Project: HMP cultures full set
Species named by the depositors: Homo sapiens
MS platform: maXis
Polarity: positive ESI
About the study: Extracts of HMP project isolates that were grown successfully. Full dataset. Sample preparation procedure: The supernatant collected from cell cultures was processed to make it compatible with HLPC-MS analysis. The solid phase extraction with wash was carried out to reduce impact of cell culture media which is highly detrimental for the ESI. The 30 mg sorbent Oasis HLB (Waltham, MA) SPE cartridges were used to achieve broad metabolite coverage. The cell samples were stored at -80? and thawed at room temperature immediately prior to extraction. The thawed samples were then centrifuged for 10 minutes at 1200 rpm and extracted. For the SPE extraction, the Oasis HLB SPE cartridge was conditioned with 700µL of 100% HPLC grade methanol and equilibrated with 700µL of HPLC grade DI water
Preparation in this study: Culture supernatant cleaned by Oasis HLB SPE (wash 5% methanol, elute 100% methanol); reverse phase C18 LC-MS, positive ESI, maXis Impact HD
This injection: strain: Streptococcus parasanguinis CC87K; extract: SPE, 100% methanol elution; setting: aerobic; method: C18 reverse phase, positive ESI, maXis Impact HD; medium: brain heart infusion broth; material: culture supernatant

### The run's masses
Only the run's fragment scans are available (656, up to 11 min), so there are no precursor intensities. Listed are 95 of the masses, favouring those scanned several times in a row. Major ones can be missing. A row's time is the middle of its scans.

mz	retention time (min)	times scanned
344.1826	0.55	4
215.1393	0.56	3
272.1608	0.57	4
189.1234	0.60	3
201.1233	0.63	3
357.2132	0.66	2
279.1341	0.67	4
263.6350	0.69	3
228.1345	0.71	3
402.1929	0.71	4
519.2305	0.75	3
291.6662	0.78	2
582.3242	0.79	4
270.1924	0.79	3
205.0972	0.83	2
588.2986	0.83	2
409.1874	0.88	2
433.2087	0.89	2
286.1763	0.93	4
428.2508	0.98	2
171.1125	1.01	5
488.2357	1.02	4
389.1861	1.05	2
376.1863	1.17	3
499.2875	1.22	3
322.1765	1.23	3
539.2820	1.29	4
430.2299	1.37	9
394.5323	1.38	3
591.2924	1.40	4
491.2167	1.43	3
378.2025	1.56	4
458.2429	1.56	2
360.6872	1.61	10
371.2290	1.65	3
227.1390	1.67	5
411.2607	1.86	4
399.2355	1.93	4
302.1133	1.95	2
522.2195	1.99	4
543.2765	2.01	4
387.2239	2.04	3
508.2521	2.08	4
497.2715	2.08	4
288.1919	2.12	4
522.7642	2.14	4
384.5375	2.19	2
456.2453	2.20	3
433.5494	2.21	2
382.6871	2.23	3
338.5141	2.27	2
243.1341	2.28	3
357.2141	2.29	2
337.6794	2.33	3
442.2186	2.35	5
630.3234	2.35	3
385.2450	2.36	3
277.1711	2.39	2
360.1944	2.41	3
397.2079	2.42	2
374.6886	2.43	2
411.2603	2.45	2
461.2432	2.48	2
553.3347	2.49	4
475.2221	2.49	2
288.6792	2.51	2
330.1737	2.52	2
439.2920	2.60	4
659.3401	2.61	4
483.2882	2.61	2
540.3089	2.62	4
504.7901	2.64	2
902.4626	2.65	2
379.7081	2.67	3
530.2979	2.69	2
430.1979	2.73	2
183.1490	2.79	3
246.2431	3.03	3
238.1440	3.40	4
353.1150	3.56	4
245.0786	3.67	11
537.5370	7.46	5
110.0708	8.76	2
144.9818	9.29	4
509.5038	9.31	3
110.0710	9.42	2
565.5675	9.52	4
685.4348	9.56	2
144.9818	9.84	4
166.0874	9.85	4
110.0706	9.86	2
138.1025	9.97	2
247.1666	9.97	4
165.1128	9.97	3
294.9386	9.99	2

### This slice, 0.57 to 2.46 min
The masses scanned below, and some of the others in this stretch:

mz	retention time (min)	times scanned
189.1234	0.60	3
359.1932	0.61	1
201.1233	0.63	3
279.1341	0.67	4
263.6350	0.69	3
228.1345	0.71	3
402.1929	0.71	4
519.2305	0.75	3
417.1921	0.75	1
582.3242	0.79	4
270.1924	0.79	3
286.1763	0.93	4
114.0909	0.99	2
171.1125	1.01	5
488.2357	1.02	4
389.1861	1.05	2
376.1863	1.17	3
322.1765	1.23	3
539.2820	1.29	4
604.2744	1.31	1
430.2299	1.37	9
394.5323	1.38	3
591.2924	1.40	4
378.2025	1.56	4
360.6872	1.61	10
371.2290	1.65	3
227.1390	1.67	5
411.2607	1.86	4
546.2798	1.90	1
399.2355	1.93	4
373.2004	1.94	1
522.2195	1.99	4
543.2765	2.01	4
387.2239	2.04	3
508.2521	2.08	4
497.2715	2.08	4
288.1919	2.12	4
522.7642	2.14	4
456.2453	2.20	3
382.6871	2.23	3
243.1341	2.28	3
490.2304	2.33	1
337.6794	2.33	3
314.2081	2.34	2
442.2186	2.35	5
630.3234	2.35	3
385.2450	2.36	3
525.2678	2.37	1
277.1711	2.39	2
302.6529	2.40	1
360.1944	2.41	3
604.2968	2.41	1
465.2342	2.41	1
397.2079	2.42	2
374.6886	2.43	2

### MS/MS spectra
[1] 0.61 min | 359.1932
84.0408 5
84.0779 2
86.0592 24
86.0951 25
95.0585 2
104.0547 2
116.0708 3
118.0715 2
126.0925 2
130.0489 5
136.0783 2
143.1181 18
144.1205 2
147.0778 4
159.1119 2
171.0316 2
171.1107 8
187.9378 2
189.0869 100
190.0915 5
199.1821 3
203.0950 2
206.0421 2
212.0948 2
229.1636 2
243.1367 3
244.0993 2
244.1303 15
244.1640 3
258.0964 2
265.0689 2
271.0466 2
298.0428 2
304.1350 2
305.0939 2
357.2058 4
Ion C15H27N4O6+, likely [M+H]+ of C15H26N4O6; structure open. Likely class: Carboxylic acids and derivatives.
Assigned peaks:
- 86.0592 C4H8NO+
- 86.0951 C5H12N+
- 130.0489 C5H8NO3+
- 143.1181 C7H15N2O+
- 189.0869 C7H13N2O4+

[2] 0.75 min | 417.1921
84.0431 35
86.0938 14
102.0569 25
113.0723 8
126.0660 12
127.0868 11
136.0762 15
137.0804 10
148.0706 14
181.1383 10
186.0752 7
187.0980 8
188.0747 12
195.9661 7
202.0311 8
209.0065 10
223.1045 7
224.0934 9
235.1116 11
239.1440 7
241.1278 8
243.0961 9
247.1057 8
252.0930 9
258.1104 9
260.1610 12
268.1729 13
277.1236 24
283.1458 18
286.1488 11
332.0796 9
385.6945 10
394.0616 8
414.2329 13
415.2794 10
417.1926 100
Small ions: 136.0762 C8H10NO+, 127.0868 C6H11N2O+. No confident formula. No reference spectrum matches.

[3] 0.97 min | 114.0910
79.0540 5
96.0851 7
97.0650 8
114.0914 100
The ion is C6H12NO+.
Assigned peaks:
- 79.0540 C6H7+
- 97.0650 C6H9O+
- 114.0914 C6H12NO+ (precursor)

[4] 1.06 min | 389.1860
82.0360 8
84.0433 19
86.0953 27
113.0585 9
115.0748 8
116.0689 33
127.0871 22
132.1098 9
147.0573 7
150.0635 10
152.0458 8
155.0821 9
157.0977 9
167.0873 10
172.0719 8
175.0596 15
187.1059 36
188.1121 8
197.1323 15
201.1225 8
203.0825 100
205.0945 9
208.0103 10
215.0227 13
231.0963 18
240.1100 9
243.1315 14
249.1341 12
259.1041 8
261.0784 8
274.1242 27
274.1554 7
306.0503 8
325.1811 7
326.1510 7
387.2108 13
Ion C16H29N4O5S+, likely [M+H]+ of C16H28N4O5S; structure open. Likely class: Polypeptides. This scan alone may not settle the call.
Assigned peaks:
- 84.0433 C4H6NO+
- 86.0953 C5H12N+
- 113.0585 C6H9O2+
- 115.0748 C6H11O2+
- 127.0871 C6H11N2O+
- 147.0573 C5H11N2OS+
- 152.0458 C6H6N3O2+
- 155.0821 C7H11N2O2+
- 157.0977 C7H13N2O2+
- 167.0873 C10H15S+
- 172.0719 C6H10N3O3+
- 187.1059 C8H15N2O3+
- 201.1225 C9H17N2O3+
- 203.0825 C11H11N2O2+
- 215.0227 C6H7N4O3S+
- 231.0963 C9H15N2O5+
- 243.1315 C11H19N2O4+
- 249.1341 C12H17N4O2+
- 259.1041 C9H15N4O5+
- 261.0784 C11H17O5S+
- 274.1554 C15H20N3O2+
- 326.1510 C15H24N3O3S+
Ranked candidates for C16H28N4O5S [M+H]+:
- CSCCC(NC(=O)C(C)N)C(=O)NC(C)C(=O)N1CCCC1C(=O)O (in silico): 17%
- something else: 83%

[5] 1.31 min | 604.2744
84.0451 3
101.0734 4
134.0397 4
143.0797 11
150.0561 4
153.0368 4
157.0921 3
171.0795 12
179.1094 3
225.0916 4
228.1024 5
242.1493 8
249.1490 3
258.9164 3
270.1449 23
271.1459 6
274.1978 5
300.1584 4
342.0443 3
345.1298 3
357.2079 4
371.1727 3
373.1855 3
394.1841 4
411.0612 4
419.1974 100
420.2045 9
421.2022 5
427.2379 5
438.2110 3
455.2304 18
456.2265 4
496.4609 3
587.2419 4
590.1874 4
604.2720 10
Ion C24H42N7O9S+, likely [M+H]+ of C24H41N7O9S; structure open. Likely class: Carboxylic acids and derivatives. This scan alone may not settle the call.
Assigned peaks:
- 171.0795 C12H11O+
- 242.1493 C11H20N3O3+
- 274.1978 C10H24N7O2+
- 604.2720 C24H42N7O9S+ (precursor)
Ranked candidates for C24H41N7O9S [M+H]+:
- CSCCC(NC(=O)C(NC(=O)CNC(=O)C1CC(O)CN1C(=O)C(CCC(N)=O)NC(=O)CN)C(C)C)C(=O)O (in silico): 15%
- something else: 85%

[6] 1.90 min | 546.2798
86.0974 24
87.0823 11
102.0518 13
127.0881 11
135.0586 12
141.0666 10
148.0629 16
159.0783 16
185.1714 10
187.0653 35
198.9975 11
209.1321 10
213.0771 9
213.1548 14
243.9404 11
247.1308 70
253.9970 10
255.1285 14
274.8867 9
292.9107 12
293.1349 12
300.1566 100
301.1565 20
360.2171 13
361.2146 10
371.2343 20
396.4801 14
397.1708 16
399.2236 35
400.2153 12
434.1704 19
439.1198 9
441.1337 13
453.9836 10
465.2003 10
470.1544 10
Ion C23H40N5O10+, likely [M+H]+ of C23H39N5O10; structure open. This scan alone may not settle the call.
Assigned peaks:
- 86.0974 C5H12N+
- 141.0666 C6H9N2O2+
- 148.0629 C8H8N2O+•
- 159.0783 C9H9N3+•
- 209.1321 C16H17+
- 213.0771 C11H9N4O+
- 255.1285 C7H19N4O6+
- 293.1349 C11H21N2O7+
- 360.2171 C21H30NO4+
- 371.2343 C22H31N2O3+
- 397.1708 C17H25N4O7+
- 434.1704 C21H26N2O8+•

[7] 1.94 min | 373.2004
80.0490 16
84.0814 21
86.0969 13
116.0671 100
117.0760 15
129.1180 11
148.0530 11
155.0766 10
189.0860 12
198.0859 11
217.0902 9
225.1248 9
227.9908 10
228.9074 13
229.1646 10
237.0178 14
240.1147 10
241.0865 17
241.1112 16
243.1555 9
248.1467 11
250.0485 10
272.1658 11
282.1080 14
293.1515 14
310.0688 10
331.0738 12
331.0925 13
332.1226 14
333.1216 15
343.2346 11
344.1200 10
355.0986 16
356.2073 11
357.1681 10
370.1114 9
Small ions: 86.0969 C5H12N+, 84.0814 C5H10N+, 80.0490 C5H6N+. No confident formula. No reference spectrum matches.

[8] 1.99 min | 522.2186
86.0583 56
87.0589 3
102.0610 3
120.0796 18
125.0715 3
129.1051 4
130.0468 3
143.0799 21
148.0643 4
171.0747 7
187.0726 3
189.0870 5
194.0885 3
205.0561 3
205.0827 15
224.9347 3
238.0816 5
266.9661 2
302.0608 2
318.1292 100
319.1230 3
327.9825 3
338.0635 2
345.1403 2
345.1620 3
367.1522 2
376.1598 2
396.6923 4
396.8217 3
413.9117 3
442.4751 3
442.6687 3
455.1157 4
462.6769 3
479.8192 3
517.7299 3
Ion C23H32N5O9+, likely [M+H]+ of C23H31N5O9; structure open. Likely class: Carboxylic acids and derivatives.
Assigned peaks:
- 120.0796 C8H10N+
- 189.0870 C7H13N2O4+
- 205.0827 C7H13N2O5+
- 238.0816 C10H12N3O4+
- 318.1292 C12H20N3O7+
Ranked candidates for C23H31N5O9 [M+H]+:
- NCC(=O)NC(Cc1ccccc1)C(=O)N1CC(O)CC1C(=O)NCC(=O)NC(CCC(=O)O)C(=O)O (in silico): 20%
- something else: 80%

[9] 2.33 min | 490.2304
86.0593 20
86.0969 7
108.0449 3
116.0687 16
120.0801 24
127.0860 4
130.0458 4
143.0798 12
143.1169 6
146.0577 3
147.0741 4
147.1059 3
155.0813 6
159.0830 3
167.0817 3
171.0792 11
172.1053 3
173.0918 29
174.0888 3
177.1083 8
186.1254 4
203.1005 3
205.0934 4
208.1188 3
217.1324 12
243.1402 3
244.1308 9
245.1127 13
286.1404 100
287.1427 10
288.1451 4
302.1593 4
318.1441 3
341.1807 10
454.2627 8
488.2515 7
Tentatively Gly-Phe-Hyp-Gly-Pro, NCC(=O)NC(Cc1ccccc1)C(=O)N1CC(O)CC1C(=O)NCC(=O)N1CCCC1C(=O)O or a related isomer (C23H31N5O7, [M+H]+). Likely class: Carboxylic acids and derivatives.
Assigned peaks:
- 86.0593 C4H8NO+
- 86.0969 C5H12N+
- 120.0801 C8H10N+
- 143.1169 C7H15N2O+
- 155.0813 C7H11N2O2+
- 171.0792 C12H11O+
- 173.0918 C7H13N2O3+
- 217.1324 C13H17N2O+
- 245.1127 C10H17N2O5+
- 341.1807 C15H25N4O5+

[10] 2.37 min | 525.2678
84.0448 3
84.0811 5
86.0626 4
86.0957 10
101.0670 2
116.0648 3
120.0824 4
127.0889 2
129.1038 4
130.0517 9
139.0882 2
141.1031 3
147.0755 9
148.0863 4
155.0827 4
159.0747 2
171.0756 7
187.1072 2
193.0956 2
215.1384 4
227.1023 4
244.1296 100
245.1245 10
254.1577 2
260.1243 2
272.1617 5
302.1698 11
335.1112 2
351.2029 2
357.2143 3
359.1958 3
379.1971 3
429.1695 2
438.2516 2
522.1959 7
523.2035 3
Ion C23H37N6O8+, likely [M+H]+ of C23H36N6O8; structure open. This scan alone may not settle the call.
Assigned peaks:
- 84.0811 C5H10N+
- 86.0957 C5H12N+
- 147.0755 C5H11N2O3+
- 148.0863 C8H10N3+
- 171.0756 C7H11N2O3+
- 245.1245 C9H17N4O4+
- 302.1698 C13H24N3O5+

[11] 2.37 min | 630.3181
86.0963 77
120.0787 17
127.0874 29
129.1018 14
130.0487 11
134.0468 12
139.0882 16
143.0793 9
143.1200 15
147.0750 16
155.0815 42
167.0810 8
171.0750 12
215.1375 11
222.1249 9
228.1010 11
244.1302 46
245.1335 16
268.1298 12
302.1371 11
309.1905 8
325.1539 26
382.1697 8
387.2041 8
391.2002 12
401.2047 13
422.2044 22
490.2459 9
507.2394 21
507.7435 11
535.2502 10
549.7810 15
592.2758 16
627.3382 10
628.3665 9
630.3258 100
Best ion formula, uncertain: C30H44N7O8+.
Assigned peaks:
- 86.0963 C5H12N+
- 127.0874 C6H11N2O+
- 129.1018 C6H13N2O+
- 130.0487 C5H8NO3+
- 155.0815 C7H11N2O2+
- 167.0810 C8H11N2O2+
- 171.0750 C7H11N2O3+
- 215.1375 C10H19N2O3+
- 222.1249 C13H18O3+•
- 228.1010 C14H14NO2+
- 325.1539 C19H21N2O3+
- 391.2002 C24H27N2O3+
- 507.2394 C22H33N7O7+•
- 630.3258 C30H44N7O8+ (precursor)
Ranked candidates for C30H43N7O8 [M+H]+:
- NCCCCC(NC(=O)C1CCC(=O)N1)C(=O)NC(Cc1ccccc1)C(=O)N1CCCC1C(=O)NC(CCC(N)=O)C(=O)O (in silico): 10%
- something else: 90%

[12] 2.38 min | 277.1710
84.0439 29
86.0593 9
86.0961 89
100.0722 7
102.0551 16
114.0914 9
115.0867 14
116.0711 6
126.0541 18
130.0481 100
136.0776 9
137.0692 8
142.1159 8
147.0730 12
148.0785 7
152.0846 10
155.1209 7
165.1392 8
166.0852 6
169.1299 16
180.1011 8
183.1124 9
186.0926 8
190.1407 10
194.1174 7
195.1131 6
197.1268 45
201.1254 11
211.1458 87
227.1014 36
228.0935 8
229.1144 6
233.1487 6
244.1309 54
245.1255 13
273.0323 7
Small ions: 116.0711 C5H10NO2+, 115.0867 C5H11N2O+, 102.0551 C4H8NO2+, 86.0961 C5H12N+. No confident formula. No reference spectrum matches.

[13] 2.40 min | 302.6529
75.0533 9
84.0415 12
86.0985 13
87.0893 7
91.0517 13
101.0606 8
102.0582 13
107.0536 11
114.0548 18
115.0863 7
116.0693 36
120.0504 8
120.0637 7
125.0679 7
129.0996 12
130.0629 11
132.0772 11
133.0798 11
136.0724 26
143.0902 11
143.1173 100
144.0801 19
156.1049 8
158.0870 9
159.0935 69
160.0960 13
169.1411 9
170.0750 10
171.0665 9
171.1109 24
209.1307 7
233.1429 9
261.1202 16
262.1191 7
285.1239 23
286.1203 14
Small ions: 101.0606 C5H9O2+. No confident formula. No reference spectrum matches.

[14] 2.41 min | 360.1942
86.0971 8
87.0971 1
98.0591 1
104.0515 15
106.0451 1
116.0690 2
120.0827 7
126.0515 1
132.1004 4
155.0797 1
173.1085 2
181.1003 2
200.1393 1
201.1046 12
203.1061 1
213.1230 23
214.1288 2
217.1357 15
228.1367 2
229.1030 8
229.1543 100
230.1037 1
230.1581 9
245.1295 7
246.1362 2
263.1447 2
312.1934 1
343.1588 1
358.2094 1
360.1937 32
Ion C16H30N3O4S+, likely [M+H]+ of C16H29N3O4S; structure open.
Assigned peaks:
- 86.0971 C5H12N+
- 104.0515 C4H10NS+
- 120.0827 C5H14NS+
- 132.1004 C6H14NO2+
- 201.1046 C9H17N2OS+
- 213.1230 C10H17N2O3+
- 217.1357 C10H21N2OS+
- 229.1030 C15H17S+
- 229.1543 C11H21N2O3+
- 360.1937 C16H30N3O4S+ (precursor)
Ranked candidates for C16H29N3O4S [M+H]+:
- Met-Pro-Ile, CCC(C)C(NC(=O)C1CCCN1C(=O)C(N)CCSC)C(=O)O: 26%
- Met-Pro-Leu, CSCCC(N)C(=O)N1CCCC1C(=O)NC(CC(C)C)C(=O)O: 21%
- something else: 53%

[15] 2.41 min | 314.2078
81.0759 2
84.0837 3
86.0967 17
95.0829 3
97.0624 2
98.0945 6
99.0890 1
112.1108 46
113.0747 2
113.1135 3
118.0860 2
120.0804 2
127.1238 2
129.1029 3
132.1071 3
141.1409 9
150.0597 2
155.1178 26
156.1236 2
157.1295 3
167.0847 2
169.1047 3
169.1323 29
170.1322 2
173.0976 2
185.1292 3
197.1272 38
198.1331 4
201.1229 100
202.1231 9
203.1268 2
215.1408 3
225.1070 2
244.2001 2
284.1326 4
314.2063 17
The ion is C15H28N3O4+. Likely class: Carboxylic acids and derivatives.
Assigned peaks:
- 86.0967 C5H12N+
- 112.1108 C7H14N+
- 155.1178 C8H15N2O+
- 169.1323 C9H17N2O+
- 197.1272 C10H17N2O2+
- 201.1229 C9H17N2O3+
- 202.1231 C13H16NO+
- 314.2063 C15H28N3O4+ (precursor)

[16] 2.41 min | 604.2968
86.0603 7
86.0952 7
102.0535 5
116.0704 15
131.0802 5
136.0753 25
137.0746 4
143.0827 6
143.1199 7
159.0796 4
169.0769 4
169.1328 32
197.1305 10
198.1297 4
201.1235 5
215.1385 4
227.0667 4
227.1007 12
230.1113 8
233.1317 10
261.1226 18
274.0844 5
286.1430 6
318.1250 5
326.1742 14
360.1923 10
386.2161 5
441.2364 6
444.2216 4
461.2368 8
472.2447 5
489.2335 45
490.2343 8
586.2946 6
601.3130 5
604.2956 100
Tentatively beta-casochemotide-1, CC(C)C(NC(=O)C1CCCN1C(=O)C(N)Cc1ccc(O)cc1)C(=O)NC(CCC(=O)O)C(=O)N1CCCC1C(=O)O or a related isomer (C29H41N5O9, [M+H]+). Likely class: Polypeptides.
Assigned peaks:
- 86.0603 C4H8NO+
- 86.0952 C5H12N+
- 116.0704 C5H10NO2+
- 131.0802 C5H11N2O2+
- 136.0753 C8H10NO+
- 159.0796 C11H11O+
- 169.1328 C9H17N2O+
- 197.1305 C15H17+
- 201.1235 C9H17N2O3+
- 215.1385 C10H19N2O3+
- 227.0667 C9H11N2O5+
- 230.1113 C9H16N3O4+
- 233.1317 C18H17+
- 261.1226 C14H17N2O3+
- 274.0844 C18H12NO2+
- 286.1430 C17H20NO3+
- 326.1742 C20H24NO3+
- 461.2368 C23H33N4O6+
- 472.2447 C25H34N3O6+
- 489.2335 C24H33N4O7+
- 604.2956 C29H42N5O9+ (precursor)

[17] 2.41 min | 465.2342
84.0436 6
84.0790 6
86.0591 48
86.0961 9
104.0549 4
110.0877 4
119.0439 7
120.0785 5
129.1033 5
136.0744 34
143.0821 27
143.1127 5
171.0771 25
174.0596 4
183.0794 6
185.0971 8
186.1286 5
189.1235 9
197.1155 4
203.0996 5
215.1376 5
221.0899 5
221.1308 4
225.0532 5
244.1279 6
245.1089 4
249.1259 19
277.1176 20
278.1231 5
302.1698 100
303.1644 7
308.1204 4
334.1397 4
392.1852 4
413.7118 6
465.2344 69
Ion C22H33N4O7+, likely [M+H]+ of C22H32N4O7; structure open. Likely class: Carboxylic acids and derivatives.
Assigned peaks:
- 84.0436 C4H6NO+
- 86.0591 C4H8NO+
- 86.0961 C5H12N+
- 119.0439 C3H7N2O3+
- 136.0744 C8H10NO+
- 143.0821 C6H11N2O2+
- 171.0771 C7H11N2O3+
- 183.0794 C13H11O+
- 186.1286 C13H16N+
- 189.1235 C8H17N2O3+
- 215.1376 C10H19N2O3+
- 221.0899 C11H13N2O3+
- 221.1308 C17H17+
- 225.0532 C14H9O3+
- 244.1279 C10H18N3O4+
- 245.1089 C5H17N4O7+
- 249.1259 C18H17O+
- 277.1176 C14H17N2O4+
- 302.1698 C13H24N3O5+
- 303.1644 C12H23N4O5+
- 334.1397 C16H20N3O5+
- 465.2344 C22H33N4O7+ (precursor)

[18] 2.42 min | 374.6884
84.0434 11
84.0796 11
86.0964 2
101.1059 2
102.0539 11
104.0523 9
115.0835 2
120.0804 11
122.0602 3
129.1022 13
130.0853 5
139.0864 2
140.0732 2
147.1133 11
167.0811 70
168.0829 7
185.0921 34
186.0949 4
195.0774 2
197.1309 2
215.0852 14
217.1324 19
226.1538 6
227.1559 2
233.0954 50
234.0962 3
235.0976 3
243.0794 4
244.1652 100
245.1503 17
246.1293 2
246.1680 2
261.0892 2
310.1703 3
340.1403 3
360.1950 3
Small ions: 120.0804 C8H10N+, 102.0539 C4H8NO2+, 84.0796 C5H10N+. No confident formula. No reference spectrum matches.

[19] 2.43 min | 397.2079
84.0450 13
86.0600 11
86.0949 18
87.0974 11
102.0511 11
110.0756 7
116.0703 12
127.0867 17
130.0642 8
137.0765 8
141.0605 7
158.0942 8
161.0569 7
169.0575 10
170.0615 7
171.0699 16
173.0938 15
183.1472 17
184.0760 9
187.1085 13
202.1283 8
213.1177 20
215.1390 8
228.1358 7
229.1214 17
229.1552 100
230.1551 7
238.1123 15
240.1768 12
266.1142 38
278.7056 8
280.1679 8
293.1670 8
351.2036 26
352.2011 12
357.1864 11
Best ion formula, uncertain: C18H29N4O6+.
Assigned peaks:
- 84.0450 C4H6NO+
- 86.0600 C4H8NO+
- 116.0703 C5H10NO2+
- 127.0867 C6H11N2O+
- 130.0642 C9H8N+
- 173.0938 C10H11N3+•
- 183.1472 C10H19N2O+
- 184.0760 C12H10NO+
- 187.1085 C8H15N2O3+
- 213.1177 C5H17N4O5+
- 215.1390 C10H19N2O3+
- 229.1214 C15H17O2+
- 229.1552 C11H21N2O3+
- 230.1551 C15H20NO+
- 351.2036 C17H27N4O4+
- 357.1864 C16H27N3O6+•
Ranked candidates for C18H28N4O6 [M+H]+:
- CC(C)CC(NC(=O)C1CCCN1C(=O)CNC(=O)C1CCC(=O)N1)C(=O)O (in silico): 8%
- CCC(C)C(NC(=O)C1CCCN1C(=O)CNC(=O)C1CCC(=O)N1)C(=O)O (in silico): 6%
- something else: 86%

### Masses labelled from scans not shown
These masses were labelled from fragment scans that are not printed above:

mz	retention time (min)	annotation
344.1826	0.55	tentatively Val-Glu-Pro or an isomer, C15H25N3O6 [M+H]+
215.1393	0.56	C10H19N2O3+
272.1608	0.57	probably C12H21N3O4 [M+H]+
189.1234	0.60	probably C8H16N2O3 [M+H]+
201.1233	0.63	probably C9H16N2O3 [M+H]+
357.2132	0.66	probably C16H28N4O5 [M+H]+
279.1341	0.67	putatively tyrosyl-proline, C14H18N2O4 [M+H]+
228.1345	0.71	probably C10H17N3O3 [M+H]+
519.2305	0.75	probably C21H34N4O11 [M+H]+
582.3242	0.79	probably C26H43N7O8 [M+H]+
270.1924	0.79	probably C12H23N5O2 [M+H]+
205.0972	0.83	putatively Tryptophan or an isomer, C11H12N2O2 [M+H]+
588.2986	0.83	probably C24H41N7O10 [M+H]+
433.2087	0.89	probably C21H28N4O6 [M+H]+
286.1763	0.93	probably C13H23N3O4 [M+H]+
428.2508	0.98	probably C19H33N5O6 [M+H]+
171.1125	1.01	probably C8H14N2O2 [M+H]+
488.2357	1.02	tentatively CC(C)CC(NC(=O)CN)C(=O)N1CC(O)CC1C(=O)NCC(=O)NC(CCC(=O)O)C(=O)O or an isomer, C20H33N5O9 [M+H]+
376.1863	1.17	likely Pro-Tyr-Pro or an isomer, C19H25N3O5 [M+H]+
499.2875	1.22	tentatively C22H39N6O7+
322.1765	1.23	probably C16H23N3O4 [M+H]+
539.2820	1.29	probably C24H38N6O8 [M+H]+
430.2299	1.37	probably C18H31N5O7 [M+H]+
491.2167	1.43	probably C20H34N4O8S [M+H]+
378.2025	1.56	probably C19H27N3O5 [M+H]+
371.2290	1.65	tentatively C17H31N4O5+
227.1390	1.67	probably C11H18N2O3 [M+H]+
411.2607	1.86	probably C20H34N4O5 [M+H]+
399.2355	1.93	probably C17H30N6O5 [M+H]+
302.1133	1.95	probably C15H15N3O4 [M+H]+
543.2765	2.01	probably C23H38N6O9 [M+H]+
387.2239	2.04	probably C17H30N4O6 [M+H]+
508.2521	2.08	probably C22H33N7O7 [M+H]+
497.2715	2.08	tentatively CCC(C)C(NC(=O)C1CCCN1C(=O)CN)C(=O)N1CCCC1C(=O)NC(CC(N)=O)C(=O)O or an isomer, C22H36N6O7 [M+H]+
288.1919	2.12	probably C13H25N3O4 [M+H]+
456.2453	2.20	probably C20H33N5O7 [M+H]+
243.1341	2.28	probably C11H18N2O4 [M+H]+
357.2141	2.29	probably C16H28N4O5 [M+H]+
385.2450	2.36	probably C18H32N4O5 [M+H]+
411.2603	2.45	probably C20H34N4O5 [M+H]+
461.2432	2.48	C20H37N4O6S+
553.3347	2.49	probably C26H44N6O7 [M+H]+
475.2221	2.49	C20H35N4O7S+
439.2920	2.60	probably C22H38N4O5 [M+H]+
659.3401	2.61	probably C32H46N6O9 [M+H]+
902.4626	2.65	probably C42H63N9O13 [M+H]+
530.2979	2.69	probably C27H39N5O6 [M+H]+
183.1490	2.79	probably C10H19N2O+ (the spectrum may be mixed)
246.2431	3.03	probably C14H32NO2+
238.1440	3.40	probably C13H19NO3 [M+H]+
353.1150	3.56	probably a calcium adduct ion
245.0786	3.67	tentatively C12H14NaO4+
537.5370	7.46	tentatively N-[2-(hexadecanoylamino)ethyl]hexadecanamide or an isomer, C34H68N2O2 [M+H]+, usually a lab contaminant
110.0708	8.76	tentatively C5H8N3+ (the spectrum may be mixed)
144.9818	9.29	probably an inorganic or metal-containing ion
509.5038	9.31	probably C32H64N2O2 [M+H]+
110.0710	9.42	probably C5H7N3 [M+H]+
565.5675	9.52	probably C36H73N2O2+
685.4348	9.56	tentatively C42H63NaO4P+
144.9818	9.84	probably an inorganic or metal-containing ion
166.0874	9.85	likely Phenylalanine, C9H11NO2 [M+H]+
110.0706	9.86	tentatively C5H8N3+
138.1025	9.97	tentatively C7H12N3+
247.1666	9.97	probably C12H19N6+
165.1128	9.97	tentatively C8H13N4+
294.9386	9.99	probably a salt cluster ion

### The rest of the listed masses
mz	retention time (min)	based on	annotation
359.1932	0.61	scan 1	probably C15H26N4O6 [M+H]+
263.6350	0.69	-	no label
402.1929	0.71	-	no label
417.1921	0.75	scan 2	no label
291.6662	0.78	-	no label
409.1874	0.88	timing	probably [2M+H]+ of the molecule that gives 205.0972 (putatively Tryptophan or an isomer)
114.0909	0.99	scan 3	C6H12NO+
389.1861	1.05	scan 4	probably C16H28N4O5S [M+H]+
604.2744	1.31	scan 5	probably C24H41N7O9S [M+H]+
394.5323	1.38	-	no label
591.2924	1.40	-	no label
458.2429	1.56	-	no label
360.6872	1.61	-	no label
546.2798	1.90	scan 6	probably C23H39N5O10 [M+H]+
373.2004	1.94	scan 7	no label
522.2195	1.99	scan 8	probably C23H31N5O9 [M+H]+
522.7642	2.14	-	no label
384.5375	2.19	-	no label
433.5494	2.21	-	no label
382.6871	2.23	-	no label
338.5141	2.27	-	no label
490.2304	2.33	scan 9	tentatively Gly-Phe-Hyp-Gly-Pro or an isomer, C23H31N5O7 [M+H]+
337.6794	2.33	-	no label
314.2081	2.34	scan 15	C15H28N3O4+
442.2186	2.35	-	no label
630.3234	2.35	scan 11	tentatively C30H44N7O8+
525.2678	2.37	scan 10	probably C23H36N6O8 [M+H]+
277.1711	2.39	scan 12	no label
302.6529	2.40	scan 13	no label
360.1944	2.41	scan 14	probably C16H29N3O4S [M+H]+
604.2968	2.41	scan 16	tentatively beta-casochemotide-1 or an isomer, C29H41N5O9 [M+H]+
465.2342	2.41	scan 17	probably C22H32N4O7 [M+H]+
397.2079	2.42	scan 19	tentatively C18H29N4O6+
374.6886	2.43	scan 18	no label
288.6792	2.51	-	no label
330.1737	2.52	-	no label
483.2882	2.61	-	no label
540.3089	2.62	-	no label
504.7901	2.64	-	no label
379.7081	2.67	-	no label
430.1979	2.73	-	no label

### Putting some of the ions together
- At 0.83 min, 2 masses probably come from one molecule, putatively Tryptophan or an isomer (C11H12N2O2): 205.0972 [M+H]+ and 409.1874 [2M+H]+.